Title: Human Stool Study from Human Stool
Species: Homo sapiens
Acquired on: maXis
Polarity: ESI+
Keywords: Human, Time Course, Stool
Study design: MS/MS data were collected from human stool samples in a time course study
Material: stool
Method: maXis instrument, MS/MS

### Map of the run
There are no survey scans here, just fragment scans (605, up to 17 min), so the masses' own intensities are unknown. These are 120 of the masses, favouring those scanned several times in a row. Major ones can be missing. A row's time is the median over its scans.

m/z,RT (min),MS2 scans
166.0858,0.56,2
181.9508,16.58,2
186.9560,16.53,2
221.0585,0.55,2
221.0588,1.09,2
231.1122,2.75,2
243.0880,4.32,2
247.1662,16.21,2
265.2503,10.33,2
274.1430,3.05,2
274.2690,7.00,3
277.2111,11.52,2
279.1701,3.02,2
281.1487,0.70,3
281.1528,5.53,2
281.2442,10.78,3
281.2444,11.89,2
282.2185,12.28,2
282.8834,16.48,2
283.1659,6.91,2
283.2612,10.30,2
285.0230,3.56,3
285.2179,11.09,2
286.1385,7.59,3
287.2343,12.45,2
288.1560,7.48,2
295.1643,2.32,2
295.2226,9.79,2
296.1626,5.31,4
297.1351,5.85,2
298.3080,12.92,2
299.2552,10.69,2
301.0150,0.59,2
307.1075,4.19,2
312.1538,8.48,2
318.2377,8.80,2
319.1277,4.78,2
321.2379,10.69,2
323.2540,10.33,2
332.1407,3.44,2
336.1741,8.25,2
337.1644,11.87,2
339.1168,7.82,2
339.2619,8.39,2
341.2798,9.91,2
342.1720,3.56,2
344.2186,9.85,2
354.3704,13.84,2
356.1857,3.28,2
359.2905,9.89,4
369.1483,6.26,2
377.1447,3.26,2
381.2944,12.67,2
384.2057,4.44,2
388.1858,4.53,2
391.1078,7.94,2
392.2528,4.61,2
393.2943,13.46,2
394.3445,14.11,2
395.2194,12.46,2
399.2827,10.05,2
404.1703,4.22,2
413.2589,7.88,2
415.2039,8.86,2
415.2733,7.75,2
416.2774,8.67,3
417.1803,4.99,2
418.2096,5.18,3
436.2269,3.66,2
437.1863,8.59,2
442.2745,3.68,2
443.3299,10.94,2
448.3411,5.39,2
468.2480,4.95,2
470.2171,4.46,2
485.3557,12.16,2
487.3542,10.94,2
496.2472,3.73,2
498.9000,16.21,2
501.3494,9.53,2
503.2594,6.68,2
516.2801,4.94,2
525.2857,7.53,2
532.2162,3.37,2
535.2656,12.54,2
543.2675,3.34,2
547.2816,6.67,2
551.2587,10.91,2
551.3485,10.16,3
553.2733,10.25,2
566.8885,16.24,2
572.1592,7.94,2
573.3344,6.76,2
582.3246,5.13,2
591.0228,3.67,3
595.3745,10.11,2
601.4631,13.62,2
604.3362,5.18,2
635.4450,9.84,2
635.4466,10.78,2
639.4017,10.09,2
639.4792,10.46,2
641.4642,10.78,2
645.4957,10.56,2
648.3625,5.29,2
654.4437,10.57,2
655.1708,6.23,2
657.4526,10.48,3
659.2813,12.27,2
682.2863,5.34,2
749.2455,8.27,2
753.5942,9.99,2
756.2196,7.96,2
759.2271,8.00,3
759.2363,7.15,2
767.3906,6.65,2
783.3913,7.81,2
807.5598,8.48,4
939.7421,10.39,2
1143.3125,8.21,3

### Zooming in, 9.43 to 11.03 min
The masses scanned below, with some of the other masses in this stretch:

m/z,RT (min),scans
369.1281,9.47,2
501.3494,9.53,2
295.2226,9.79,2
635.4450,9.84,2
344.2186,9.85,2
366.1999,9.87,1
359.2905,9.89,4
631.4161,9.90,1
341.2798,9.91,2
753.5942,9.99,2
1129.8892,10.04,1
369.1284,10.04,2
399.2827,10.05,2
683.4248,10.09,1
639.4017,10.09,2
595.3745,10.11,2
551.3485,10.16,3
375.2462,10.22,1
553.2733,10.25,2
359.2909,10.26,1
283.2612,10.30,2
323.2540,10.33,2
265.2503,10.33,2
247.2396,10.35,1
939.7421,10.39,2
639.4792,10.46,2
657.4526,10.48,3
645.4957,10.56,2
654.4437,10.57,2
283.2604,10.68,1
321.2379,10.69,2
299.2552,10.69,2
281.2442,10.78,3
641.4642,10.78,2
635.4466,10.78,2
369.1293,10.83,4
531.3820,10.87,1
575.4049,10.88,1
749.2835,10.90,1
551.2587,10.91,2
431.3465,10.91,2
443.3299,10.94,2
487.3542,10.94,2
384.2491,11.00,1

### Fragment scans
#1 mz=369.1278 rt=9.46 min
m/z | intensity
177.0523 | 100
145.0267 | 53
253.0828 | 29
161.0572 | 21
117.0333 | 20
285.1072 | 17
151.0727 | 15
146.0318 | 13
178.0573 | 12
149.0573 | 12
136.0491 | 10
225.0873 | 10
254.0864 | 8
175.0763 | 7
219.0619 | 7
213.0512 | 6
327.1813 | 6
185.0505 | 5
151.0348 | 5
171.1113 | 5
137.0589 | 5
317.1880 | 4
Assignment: Candidate ion formulas, none certain: C16H21N2O8+ 0.16.

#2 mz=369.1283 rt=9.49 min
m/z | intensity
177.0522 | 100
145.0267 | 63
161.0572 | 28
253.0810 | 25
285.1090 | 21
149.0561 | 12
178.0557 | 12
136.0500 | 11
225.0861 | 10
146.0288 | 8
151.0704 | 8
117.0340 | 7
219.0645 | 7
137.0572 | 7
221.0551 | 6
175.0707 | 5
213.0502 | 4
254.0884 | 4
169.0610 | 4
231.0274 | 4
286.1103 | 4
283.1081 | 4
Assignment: Ion formula probably C21H21O6+. This scan alone may not settle the call. Much of the strong signal is not assigned to this ion.

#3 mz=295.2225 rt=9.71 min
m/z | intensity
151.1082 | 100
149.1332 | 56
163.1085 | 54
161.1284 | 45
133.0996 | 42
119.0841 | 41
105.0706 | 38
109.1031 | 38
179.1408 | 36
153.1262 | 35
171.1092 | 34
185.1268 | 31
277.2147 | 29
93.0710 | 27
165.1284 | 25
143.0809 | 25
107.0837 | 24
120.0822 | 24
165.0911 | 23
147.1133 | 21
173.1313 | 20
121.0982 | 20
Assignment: Neutral losses: H2O to 277.2147. Low-mass fragments fit 149.1332 C11H17+, 109.1031 C8H13+, 93.0710 C7H9+. Candidate ion formulas, none certain: C13H31N2O5+ 0.10.

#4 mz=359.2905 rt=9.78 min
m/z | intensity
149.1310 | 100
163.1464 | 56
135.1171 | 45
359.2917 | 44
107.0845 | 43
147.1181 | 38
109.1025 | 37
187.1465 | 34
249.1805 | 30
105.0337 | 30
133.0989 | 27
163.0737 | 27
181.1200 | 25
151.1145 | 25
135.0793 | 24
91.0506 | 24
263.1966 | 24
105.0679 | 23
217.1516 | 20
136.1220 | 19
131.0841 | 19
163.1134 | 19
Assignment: Ion formula probably C24H39O2+. Confidence 0.90. Likely class: Steroids and steroid derivatives. This scan alone may not settle the call.
Peaks:
  359.2917 C24H39O2+ (precursor)
  187.1465 C14H19+
  163.1464 C12H19+
  163.1134 C11H15O+
  163.0737 C10H11O2+
  149.1310 C11H17+
  147.1181 C11H15+
  135.1171 C10H15+
  135.0793 C9H11O+
  131.0841 C10H11+
  109.1025 C8H13+
  107.0845 C8H11+
  105.0337 C7H5O+
Chance of each structure for C24H40O3 [M+H-H2O]+:
  Lithocholic acid, CC(CCC(=O)O)C1CCC2C3CCC4CC(O)CCC4(C)C3CCC12C, p=0.39
  CC(CCC(=O)O)C1CCC2C3CCC4CCCC(O)C4(C)C3CCC12C, p=0.03
  CC(CCC1CCC2C3CCC4CC(O)CCC4(C)C3CCC12C)C(=O)O, p=0.03
  other, p=0.55

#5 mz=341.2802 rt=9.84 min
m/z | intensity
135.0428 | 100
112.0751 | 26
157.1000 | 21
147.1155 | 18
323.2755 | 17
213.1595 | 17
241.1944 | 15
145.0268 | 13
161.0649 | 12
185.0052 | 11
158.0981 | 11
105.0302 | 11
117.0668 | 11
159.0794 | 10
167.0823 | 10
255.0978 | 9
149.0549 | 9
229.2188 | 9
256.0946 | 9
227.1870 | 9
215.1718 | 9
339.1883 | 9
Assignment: Ion formula probably C24H37O+. This scan alone may not settle the call. Much of the strong signal is not assigned to this ion.

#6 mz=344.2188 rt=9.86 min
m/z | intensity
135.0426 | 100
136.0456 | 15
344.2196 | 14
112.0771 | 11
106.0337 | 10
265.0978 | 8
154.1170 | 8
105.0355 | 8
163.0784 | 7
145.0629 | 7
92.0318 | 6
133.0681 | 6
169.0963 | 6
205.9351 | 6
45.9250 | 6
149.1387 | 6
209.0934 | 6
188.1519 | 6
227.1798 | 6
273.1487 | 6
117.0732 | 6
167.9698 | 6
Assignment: Ion formula probably C21H30NO3+. Confidence 0.57.
Peaks:
  344.2196 C21H30NO3+ (precursor)
  273.1487 C17H21O3+ (C4H9N lost)
  227.1798 C17H23+
  145.0629 C10H9O+
  135.0426 C8H7O2+
  112.0771 C6H10NO+
Chance of each structure for C21H29NO3 [M+H]+:
  Piperolein B, O=C(CCCCCCC=Cc1ccc2c(c1)OCO2)N1CCCCC1, p=0.20
  other, p=0.80

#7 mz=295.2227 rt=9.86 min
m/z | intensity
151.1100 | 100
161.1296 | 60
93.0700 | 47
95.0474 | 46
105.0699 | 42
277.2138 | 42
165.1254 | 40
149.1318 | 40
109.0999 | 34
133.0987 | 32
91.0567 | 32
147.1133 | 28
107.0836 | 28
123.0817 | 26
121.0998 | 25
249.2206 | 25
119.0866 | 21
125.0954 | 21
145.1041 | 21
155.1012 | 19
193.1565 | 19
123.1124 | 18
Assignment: Neutral losses: H2O to 277.2138. Candidate ion formulas, none certain: C13H31N2O5+ 0.11.

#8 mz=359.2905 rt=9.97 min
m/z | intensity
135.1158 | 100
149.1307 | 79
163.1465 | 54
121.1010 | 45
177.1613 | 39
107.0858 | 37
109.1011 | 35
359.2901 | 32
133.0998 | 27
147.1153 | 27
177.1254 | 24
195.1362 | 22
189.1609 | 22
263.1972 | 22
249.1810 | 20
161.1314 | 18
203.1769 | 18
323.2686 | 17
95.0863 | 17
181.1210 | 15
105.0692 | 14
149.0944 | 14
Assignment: Tentatively Lithocholic acid, CC(CCC(=O)O)C1CCC2C3CCC4CC(O)CCC4(C)C3CCC12C or a related isomer (C24H40O3, [M+H-H2O]+). Confidence 0.54. Likely class: Steroids and steroid derivatives.
Peaks:
  195.1362 C12H19O2+
  181.1210 C11H17O2+
  177.1254 C12H17O+
  163.1465 C12H19+
  161.1314 C12H17+
  149.1307 C11H17+
  149.0944 C10H13O+
  147.1153 C11H15+
  135.1158 C10H15+
  133.0998 C10H13+
  121.1010 C9H13+
  109.1011 C8H13+
  107.0858 C8H11+
  105.0692 C8H9+
  95.0863 C7H11+
Chance of each structure for C24H40O3 [M+H-H2O]+:
  Lithocholic acid, CC(CCC(=O)O)C1CCC2C3CCC4CC(O)CCC4(C)C3CCC12C, p=0.48
  CC(CCC(=O)O)C1CCC2C3CCC4CCCC(O)C4(C)C3CCC12C, p=0.04
  CC(CCC1CCC2C3CCC4CC(O)CCC4(C)C3CCC12C)C(=O)O, p=0.03
  other, p=0.45

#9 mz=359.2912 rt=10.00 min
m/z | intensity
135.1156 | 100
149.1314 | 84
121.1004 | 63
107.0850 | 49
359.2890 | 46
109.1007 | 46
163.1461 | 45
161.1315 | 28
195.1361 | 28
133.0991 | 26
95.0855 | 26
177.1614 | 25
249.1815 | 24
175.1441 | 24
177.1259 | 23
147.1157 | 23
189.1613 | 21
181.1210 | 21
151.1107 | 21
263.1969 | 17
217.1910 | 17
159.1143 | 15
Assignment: Tentatively Lithocholic acid, CC(CCC(=O)O)C1CCC2C3CCC4CC(O)CCC4(C)C3CCC12C or a related isomer (C24H40O3, [M+H-H2O]+). Confidence 0.54. Likely class: Steroids and steroid derivatives.
Peaks:
  195.1361 C12H19O2+
  181.1210 C11H17O2+
  177.1259 C12H17O+
  161.1315 C12H17+
  151.1107 C10H15O+
  149.1314 C11H17+
  147.1157 C11H15+
  135.1156 C10H15+
  121.1004 C9H13+
  109.1007 C8H13+
  107.0850 C8H11+
  95.0855 C7H11+
Chance of each structure for C24H40O3 [M+H-H2O]+:
  Lithocholic acid, CC(CCC(=O)O)C1CCC2C3CCC4CC(O)CCC4(C)C3CCC12C, p=0.48
  CC(CCC(=O)O)C1CCC2C3CCC4CCCC(O)C4(C)C3CCC12C, p=0.04
  CC(CCC1CCC2C3CCC4CC(O)CCC4(C)C3CCC12C)C(=O)O, p=0.03
  other, p=0.45

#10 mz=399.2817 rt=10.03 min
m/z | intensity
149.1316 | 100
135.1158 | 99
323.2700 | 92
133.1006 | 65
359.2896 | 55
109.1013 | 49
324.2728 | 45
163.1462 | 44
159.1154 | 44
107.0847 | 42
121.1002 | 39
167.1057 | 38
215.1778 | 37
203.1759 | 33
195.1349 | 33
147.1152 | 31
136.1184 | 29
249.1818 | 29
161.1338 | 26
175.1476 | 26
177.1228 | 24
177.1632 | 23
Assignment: [M+Na]+ of C24H40O3; probably Lithocholic acid, CC(CCC(=O)O)C1CCC2C3CCC4CC(O)CCC4(C)C3CCC12C or a near isomer. Confidence 0.88. Likely class: Steroids and steroid derivatives.
Peaks:
  249.1818 C14H26NaO2+
  195.1349 C10H20NaO2+
  161.1338 C12H17+
  109.1013 C8H13+
Chance of each structure for C24H40O3 [M+Na]+:
  Lithocholic acid, CC(CCC(=O)O)C1CCC2C3CCC4CC(O)CCC4(C)C3CCC12C, p=0.49
  CC(CCC(=O)O)C1CCC2C3CCC4CCCCC4(C)C3C(O)CC12C, p=0.10
  7alpha-Hydroxy-5beta-cholan-24-oic Acid, CC(CCC(=O)O)C1CCC2C3C(O)CC4CCCCC4(C)C3CCC12C, p=0.09
  CC(CCC(=O)O)C1CCC2C3CC(O)C4CCCCC4(C)C3CCC12C, p=0.04
  CC(CCC(=O)O)C1CCC2C3CCC4CC(O)CCC4C3CCCC12C, p=0.04
  other, p=0.24

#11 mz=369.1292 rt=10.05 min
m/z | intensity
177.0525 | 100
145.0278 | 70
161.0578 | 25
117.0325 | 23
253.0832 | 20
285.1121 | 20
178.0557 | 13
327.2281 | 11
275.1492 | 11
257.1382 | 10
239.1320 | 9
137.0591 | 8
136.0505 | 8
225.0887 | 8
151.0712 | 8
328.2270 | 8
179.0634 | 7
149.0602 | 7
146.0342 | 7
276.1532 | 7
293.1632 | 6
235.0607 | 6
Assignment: Ion formula probably C21H21O6+. This scan alone may not settle the call. Much of the strong signal is not assigned to this ion.

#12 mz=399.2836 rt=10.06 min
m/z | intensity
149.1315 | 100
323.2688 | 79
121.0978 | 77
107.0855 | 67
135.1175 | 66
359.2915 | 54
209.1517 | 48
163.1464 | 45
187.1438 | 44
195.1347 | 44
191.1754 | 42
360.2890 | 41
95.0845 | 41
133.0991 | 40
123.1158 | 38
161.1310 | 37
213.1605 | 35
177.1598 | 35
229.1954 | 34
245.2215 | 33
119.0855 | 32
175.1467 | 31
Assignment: C24H40O3, [M+Na]+: Lithocholic acid or an isomer (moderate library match). CC(CCC(=O)O)C1CCC2C3CCC4CC(O)CCC4(C)C3CCC12C.
Peaks:
  195.1347 C10H20NaO2+
  135.1175 C10H15+
  119.0855 C9H11+
  107.0855 C8H11+

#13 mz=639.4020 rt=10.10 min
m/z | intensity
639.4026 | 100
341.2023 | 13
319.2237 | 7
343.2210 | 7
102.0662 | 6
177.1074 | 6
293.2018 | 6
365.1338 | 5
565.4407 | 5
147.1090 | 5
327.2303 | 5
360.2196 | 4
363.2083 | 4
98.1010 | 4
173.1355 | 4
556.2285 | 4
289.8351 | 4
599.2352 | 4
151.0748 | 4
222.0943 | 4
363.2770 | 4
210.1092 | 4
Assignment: Ion formula probably C33H60NaO10+. Another ion of the same compound would help confirm this.

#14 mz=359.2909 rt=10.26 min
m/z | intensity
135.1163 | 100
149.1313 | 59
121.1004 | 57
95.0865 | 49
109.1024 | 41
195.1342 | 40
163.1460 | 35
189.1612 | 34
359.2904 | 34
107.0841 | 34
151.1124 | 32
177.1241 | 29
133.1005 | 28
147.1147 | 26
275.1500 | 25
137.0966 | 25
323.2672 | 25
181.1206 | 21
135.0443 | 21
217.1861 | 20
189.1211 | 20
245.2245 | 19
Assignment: Ion formula probably C24H39O2+. Confidence 0.66.
Peaks:
  359.2904 C24H39O2+ (precursor)
  245.2245 C18H29+
  181.1206 C11H17O2+
  151.1124 C10H15O+
  149.1313 C11H17+
  137.0966 C9H13O+
  135.1163 C10H15+
  135.0443 C8H7O2+
  133.1005 C10H13+
  121.1004 C9H13+
  109.1024 C8H13+
  107.0841 C8H11+
  95.0865 C7H11+

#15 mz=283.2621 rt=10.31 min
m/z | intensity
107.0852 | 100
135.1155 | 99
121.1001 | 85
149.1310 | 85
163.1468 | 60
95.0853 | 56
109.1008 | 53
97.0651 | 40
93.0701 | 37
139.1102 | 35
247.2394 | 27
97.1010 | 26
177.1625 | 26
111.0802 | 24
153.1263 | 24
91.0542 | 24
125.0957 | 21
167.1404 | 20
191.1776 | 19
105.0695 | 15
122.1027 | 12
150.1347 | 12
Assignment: Ion formula C18H35O2+; adduct and structure open. Confidence 1.00. Likely class: Fatty Acyls.
Peaks:
  247.2394 C18H31+ (2 H2O lost)
  153.1263 C10H17O+
  149.1310 C11H17+
  139.1102 C9H15O+
  135.1155 C10H15+
  125.0957 C8H13O+
  121.1001 C9H13+
  111.0802 C7H11O+
  109.1008 C8H13+
  107.0852 C8H11+
  105.0695 C8H9+
  97.1010 C7H13+
  97.0651 C6H9O+
  95.0853 C7H11+
  93.0701 C7H9+
  91.0542 C7H7+

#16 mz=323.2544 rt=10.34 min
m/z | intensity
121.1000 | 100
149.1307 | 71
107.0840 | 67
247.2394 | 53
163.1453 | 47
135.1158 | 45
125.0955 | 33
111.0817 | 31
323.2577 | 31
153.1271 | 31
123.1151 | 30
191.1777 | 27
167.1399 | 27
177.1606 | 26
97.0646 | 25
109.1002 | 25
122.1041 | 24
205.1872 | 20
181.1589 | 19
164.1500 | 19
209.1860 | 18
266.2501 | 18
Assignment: Ion formula probably C18H36NaO3+. Confidence 0.75.
Peaks:
  323.2577 C18H36NaO3+ (precursor)
  209.1860 C12H26NaO+
  181.1589 C12H21O+
  167.1399 C9H20NaO+
  153.1271 C10H17O+
  111.0817 C7H11O+
  97.0646 C6H9O+
Chance of each structure for C18H36O3 [M+Na]+:
  18-hydroxyoctadecanoic acid, O=C(O)CCCCCCCCCCCCCCCCCO, p=0.24
  10(S)-Hydroxyoctadecanoic acid, CCCCCCCCC(O)CCCCCCCCC(=O)O, p=0.11
  9-hydroxy-octadecanoate, CCCCCCCCCC(O)CCCCCCCC(=O)O, p=0.04
  11-Hydroxystearic acid, CCCCCCCC(O)CCCCCCCCCC(=O)O, p=0.04
  other, p=0.57

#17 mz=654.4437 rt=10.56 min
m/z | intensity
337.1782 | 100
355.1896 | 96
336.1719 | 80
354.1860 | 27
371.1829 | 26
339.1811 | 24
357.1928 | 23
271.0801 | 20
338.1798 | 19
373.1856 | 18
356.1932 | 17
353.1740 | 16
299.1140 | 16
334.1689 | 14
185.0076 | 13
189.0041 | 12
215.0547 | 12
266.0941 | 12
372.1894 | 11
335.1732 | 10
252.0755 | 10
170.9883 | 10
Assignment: Candidate ion formulas, none certain: C32H64NO12+ 0.20.

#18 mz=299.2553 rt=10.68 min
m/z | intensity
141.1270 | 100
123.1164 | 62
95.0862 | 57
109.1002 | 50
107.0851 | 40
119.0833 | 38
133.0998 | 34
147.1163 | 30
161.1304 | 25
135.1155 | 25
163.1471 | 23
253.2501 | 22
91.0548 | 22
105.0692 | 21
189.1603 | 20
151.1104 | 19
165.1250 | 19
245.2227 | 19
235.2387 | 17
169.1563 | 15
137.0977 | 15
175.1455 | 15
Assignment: Tentatively 10-Oxooctadecanoic acid, CCCCCCCCC(=O)CCCCCCCCC(=O)O (C18H34O3, [M+H]+). Confidence 0.61. Likely class: Fatty Acyls.
Peaks:
  253.2501 C17H33O+ (CH2O2 lost)
  163.1471 C12H19+
  151.1104 C10H15O+
  147.1163 C11H15+
  141.1270 C9H17O+
  137.0977 C9H13O+
  135.1155 C10H15+
  133.0998 C10H13+
  123.1164 C9H15+
  109.1002 C8H13+
  107.0851 C8H11+
  105.0692 C8H9+
  95.0862 C7H11+
  91.0548 C7H7+
Chance of each structure for C18H34O3 [M+H]+:
  10-Oxooctadecanoic acid, CCCCCCCCC(=O)CCCCCCCCC(=O)O, p=0.61
  other, p=0.39

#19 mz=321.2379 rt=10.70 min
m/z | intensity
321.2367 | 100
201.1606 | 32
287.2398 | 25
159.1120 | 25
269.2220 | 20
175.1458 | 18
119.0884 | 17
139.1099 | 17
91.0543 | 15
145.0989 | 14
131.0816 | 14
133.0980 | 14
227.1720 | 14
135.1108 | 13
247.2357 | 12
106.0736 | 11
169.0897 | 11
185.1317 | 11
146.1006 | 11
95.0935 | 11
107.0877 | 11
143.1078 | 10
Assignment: Comes out with scan 18, and the two masses fit one molecule, C18H34O3, as [M+H]+ there and [M+Na]+ here. That would make the ion C18H34NaO3+.

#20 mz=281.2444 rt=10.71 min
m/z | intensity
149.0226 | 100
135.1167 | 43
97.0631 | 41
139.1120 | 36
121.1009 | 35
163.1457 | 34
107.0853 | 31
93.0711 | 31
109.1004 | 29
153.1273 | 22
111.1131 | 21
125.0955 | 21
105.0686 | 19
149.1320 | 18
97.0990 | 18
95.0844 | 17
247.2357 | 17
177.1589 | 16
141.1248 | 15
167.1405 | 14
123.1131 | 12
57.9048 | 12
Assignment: Ion formula C18H33O2+; adduct and structure open. This scan alone may not settle the call. Confidence 0.95.
Peaks:
  153.1273 C10H17O+
  149.1320 C11H17+
  139.1120 C9H15O+
  135.1167 C10H15+
  125.0955 C8H13O+
  121.1009 C9H13+
  109.1004 C8H13+
  107.0853 C8H11+
  105.0686 C8H9+
  97.0631 C6H9O+
  95.0844 C7H11+
  93.0711 C7H9+

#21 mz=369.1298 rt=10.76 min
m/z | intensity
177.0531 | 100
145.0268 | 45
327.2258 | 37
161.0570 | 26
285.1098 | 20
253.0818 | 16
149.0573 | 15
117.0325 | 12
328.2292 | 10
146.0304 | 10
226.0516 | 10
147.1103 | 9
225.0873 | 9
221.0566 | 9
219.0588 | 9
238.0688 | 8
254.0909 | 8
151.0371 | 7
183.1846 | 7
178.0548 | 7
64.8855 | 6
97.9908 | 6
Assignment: Ion formula probably C21H21O6+. Confidence 0.58.
Peaks:
  285.1098 C17H17O4+ (C4H4O2 lost)
  177.0531 C10H9O3+
  145.0268 C9H5O2+
  117.0325 C8H5O+
Chance of each structure for C21H20O6 [M+H]+:
  COc1cc(C=CC(=O)CC(=O)C=Cc2cccc(O)c2OC)ccc1O, p=0.08
  COc1cc(C=CC(=O)CC(=O)C=Cc2cc(O)ccc2OC)ccc1O, p=0.06
  COc1ccc(C=CC(=O)CC(=O)C=Cc2ccc(O)c(OC)c2)cc1O, p=0.03
  COc1cc(C=CC(=O)CC(=O)C=Cc2ccc(O)c(CO)c2)ccc1O, p=0.03
  other, p=0.80

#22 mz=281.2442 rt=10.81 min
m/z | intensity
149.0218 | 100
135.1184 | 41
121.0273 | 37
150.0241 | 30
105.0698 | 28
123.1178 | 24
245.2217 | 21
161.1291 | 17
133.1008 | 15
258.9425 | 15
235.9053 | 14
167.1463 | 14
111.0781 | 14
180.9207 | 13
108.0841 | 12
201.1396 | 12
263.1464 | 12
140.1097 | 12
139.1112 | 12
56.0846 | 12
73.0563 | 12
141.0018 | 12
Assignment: Ion formula probably C18H33O2+. This scan alone may not settle the call. Much of the strong signal is not assigned to this ion.

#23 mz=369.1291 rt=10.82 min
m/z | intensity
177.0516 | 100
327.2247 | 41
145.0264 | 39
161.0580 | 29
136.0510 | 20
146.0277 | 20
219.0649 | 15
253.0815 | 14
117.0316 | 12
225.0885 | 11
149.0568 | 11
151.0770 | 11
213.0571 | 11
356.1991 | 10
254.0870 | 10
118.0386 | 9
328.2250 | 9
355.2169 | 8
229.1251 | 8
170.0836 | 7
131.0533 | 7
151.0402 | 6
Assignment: Ion formula probably C21H21O6+. This scan alone may not settle the call. Much of the strong signal is not assigned to this ion.

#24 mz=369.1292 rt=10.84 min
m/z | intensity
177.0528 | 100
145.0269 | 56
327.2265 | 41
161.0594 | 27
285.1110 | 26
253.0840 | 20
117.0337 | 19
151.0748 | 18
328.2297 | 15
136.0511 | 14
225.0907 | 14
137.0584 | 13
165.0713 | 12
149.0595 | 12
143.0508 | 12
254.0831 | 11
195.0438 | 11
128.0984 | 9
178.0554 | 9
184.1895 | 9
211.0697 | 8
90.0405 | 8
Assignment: Ion C21H21O6+, likely [M+H]+ of C21H20O6; structure open. This scan alone may not settle the call. Confidence 0.75.
Peaks:
  285.1110 C17H17O4+ (C4H4O2 lost)
  253.0840 C16H13O3+
  225.0907 C15H13O2+
  195.0438 C13H7O2+
  177.0528 C10H9O3+
  165.0713 C13H9+
  161.0594 C10H9O2+
  151.0748 C9H11O2+
  149.0595 C9H9O2+
  145.0269 C9H5O2+
  143.0508 C10H7O+
  137.0584 C8H9O2+
  117.0337 C8H5O+
Chance of each structure for C21H20O6 [M+H]+:
  COc1cc(C=CC(=O)CC(=O)C=Cc2cccc(O)c2OC)ccc1O, p=0.10
  COc1ccc(C=CC(=O)CC(=O)C=Cc2cccc(O)c2OC)cc1O, p=0.08
  curcumin, COc1cc(C=CC(=O)CC(=O)C=Cc2ccc(O)c(OC)c2)ccc1O, p=0.06
  1,7-bis(3-hydroxy-4-methoxyphenyl)hepta-1,6-diene-3,5-dione, COc1ccc(C=CC(=O)CC(=O)C=Cc2ccc(OC)c(O)c2)cc1O, p=0.03
  other, p=0.73

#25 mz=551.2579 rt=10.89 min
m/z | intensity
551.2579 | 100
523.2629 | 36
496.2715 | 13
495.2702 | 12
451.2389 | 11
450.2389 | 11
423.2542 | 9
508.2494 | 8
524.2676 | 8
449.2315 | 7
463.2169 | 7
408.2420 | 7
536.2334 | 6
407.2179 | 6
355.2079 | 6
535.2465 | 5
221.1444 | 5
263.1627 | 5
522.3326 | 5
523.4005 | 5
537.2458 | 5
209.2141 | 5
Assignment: Neutral losses: CO to 523.2629, HNCO to 508.2494.

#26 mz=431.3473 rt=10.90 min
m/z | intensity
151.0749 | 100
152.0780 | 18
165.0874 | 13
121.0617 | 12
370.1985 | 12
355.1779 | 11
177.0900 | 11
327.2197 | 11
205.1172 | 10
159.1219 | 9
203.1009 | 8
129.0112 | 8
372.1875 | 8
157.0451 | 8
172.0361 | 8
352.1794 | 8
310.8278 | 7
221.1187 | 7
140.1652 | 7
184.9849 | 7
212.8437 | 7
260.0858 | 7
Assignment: Ion C28H47O3+, likely [M+H]+ of C28H46O3; structure open. Confidence 0.71. Likely class: Prenol lipids. This scan alone may not settle the call.
Peaks:
  221.1187 C13H17O3+
  177.0900 C11H13O2+
  151.0749 C9H11O2+

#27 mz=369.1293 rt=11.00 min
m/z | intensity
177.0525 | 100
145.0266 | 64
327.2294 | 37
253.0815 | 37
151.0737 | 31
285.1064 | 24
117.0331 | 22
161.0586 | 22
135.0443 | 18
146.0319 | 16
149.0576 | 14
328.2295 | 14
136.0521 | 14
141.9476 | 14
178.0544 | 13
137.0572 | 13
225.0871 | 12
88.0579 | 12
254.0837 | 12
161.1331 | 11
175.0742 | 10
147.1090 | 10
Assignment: Ion formula probably C21H21O6+. Much of the strong signal is not assigned to this ion.

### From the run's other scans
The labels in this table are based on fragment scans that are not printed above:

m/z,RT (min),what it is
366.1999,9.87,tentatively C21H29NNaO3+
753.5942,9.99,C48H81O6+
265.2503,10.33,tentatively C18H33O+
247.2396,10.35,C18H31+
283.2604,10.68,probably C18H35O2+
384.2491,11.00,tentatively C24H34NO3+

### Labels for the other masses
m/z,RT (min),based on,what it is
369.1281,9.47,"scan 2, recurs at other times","tentatively C21H21O6+ (the spectrum may be mixed) (perhaps background, or a peak's tail)"
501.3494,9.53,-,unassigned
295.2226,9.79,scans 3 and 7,unassigned
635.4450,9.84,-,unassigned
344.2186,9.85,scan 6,tentatively C21H30NO3+
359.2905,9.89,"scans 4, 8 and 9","tentatively Lithocholic acid or an isomer, C24H40O3 [M+H-H2O]+"
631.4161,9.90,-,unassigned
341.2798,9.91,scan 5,tentatively C24H37O+ (the spectrum may be mixed)
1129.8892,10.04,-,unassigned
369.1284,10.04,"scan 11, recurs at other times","tentatively C21H21O6+ (the spectrum may be mixed) (perhaps background, or a peak's tail)"
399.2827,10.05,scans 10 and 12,"likely Lithocholic acid or an isomer, C24H40O3 [M+Na]+"
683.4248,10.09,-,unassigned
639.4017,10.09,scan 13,tentatively C33H60NaO10+
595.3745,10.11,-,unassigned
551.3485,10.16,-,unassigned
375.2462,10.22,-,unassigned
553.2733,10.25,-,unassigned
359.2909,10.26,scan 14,tentatively C24H39O2+
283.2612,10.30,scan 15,C18H35O2+
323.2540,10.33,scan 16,tentatively C18H36NaO3+
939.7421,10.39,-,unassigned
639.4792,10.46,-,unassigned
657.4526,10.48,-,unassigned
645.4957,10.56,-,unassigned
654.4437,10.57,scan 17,unassigned
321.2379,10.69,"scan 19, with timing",probably [M+Na]+ of the molecule that gives 299.2552 (tentatively 10-Oxooctadecanoic acid)
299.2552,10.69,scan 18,"tentatively 10-Oxooctadecanoic acid, C18H34O3 [M+H]+"
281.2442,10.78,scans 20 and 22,probably C18H33O2+
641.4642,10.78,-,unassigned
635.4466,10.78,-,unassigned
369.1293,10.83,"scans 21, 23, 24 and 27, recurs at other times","probably C21H20O6 [M+H]+ (perhaps background, or a peak's tail)"
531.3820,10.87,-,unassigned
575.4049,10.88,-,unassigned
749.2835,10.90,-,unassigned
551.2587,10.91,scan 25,unassigned
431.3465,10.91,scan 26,probably C28H46O3 [M+H]+
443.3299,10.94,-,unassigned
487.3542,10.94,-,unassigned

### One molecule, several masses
- At 10.69 min, 2 masses probably come from one molecule, tentatively 10-Oxooctadecanoic acid (C18H34O3): 299.2552 [M+H]+ and 321.2379 [M+Na]+.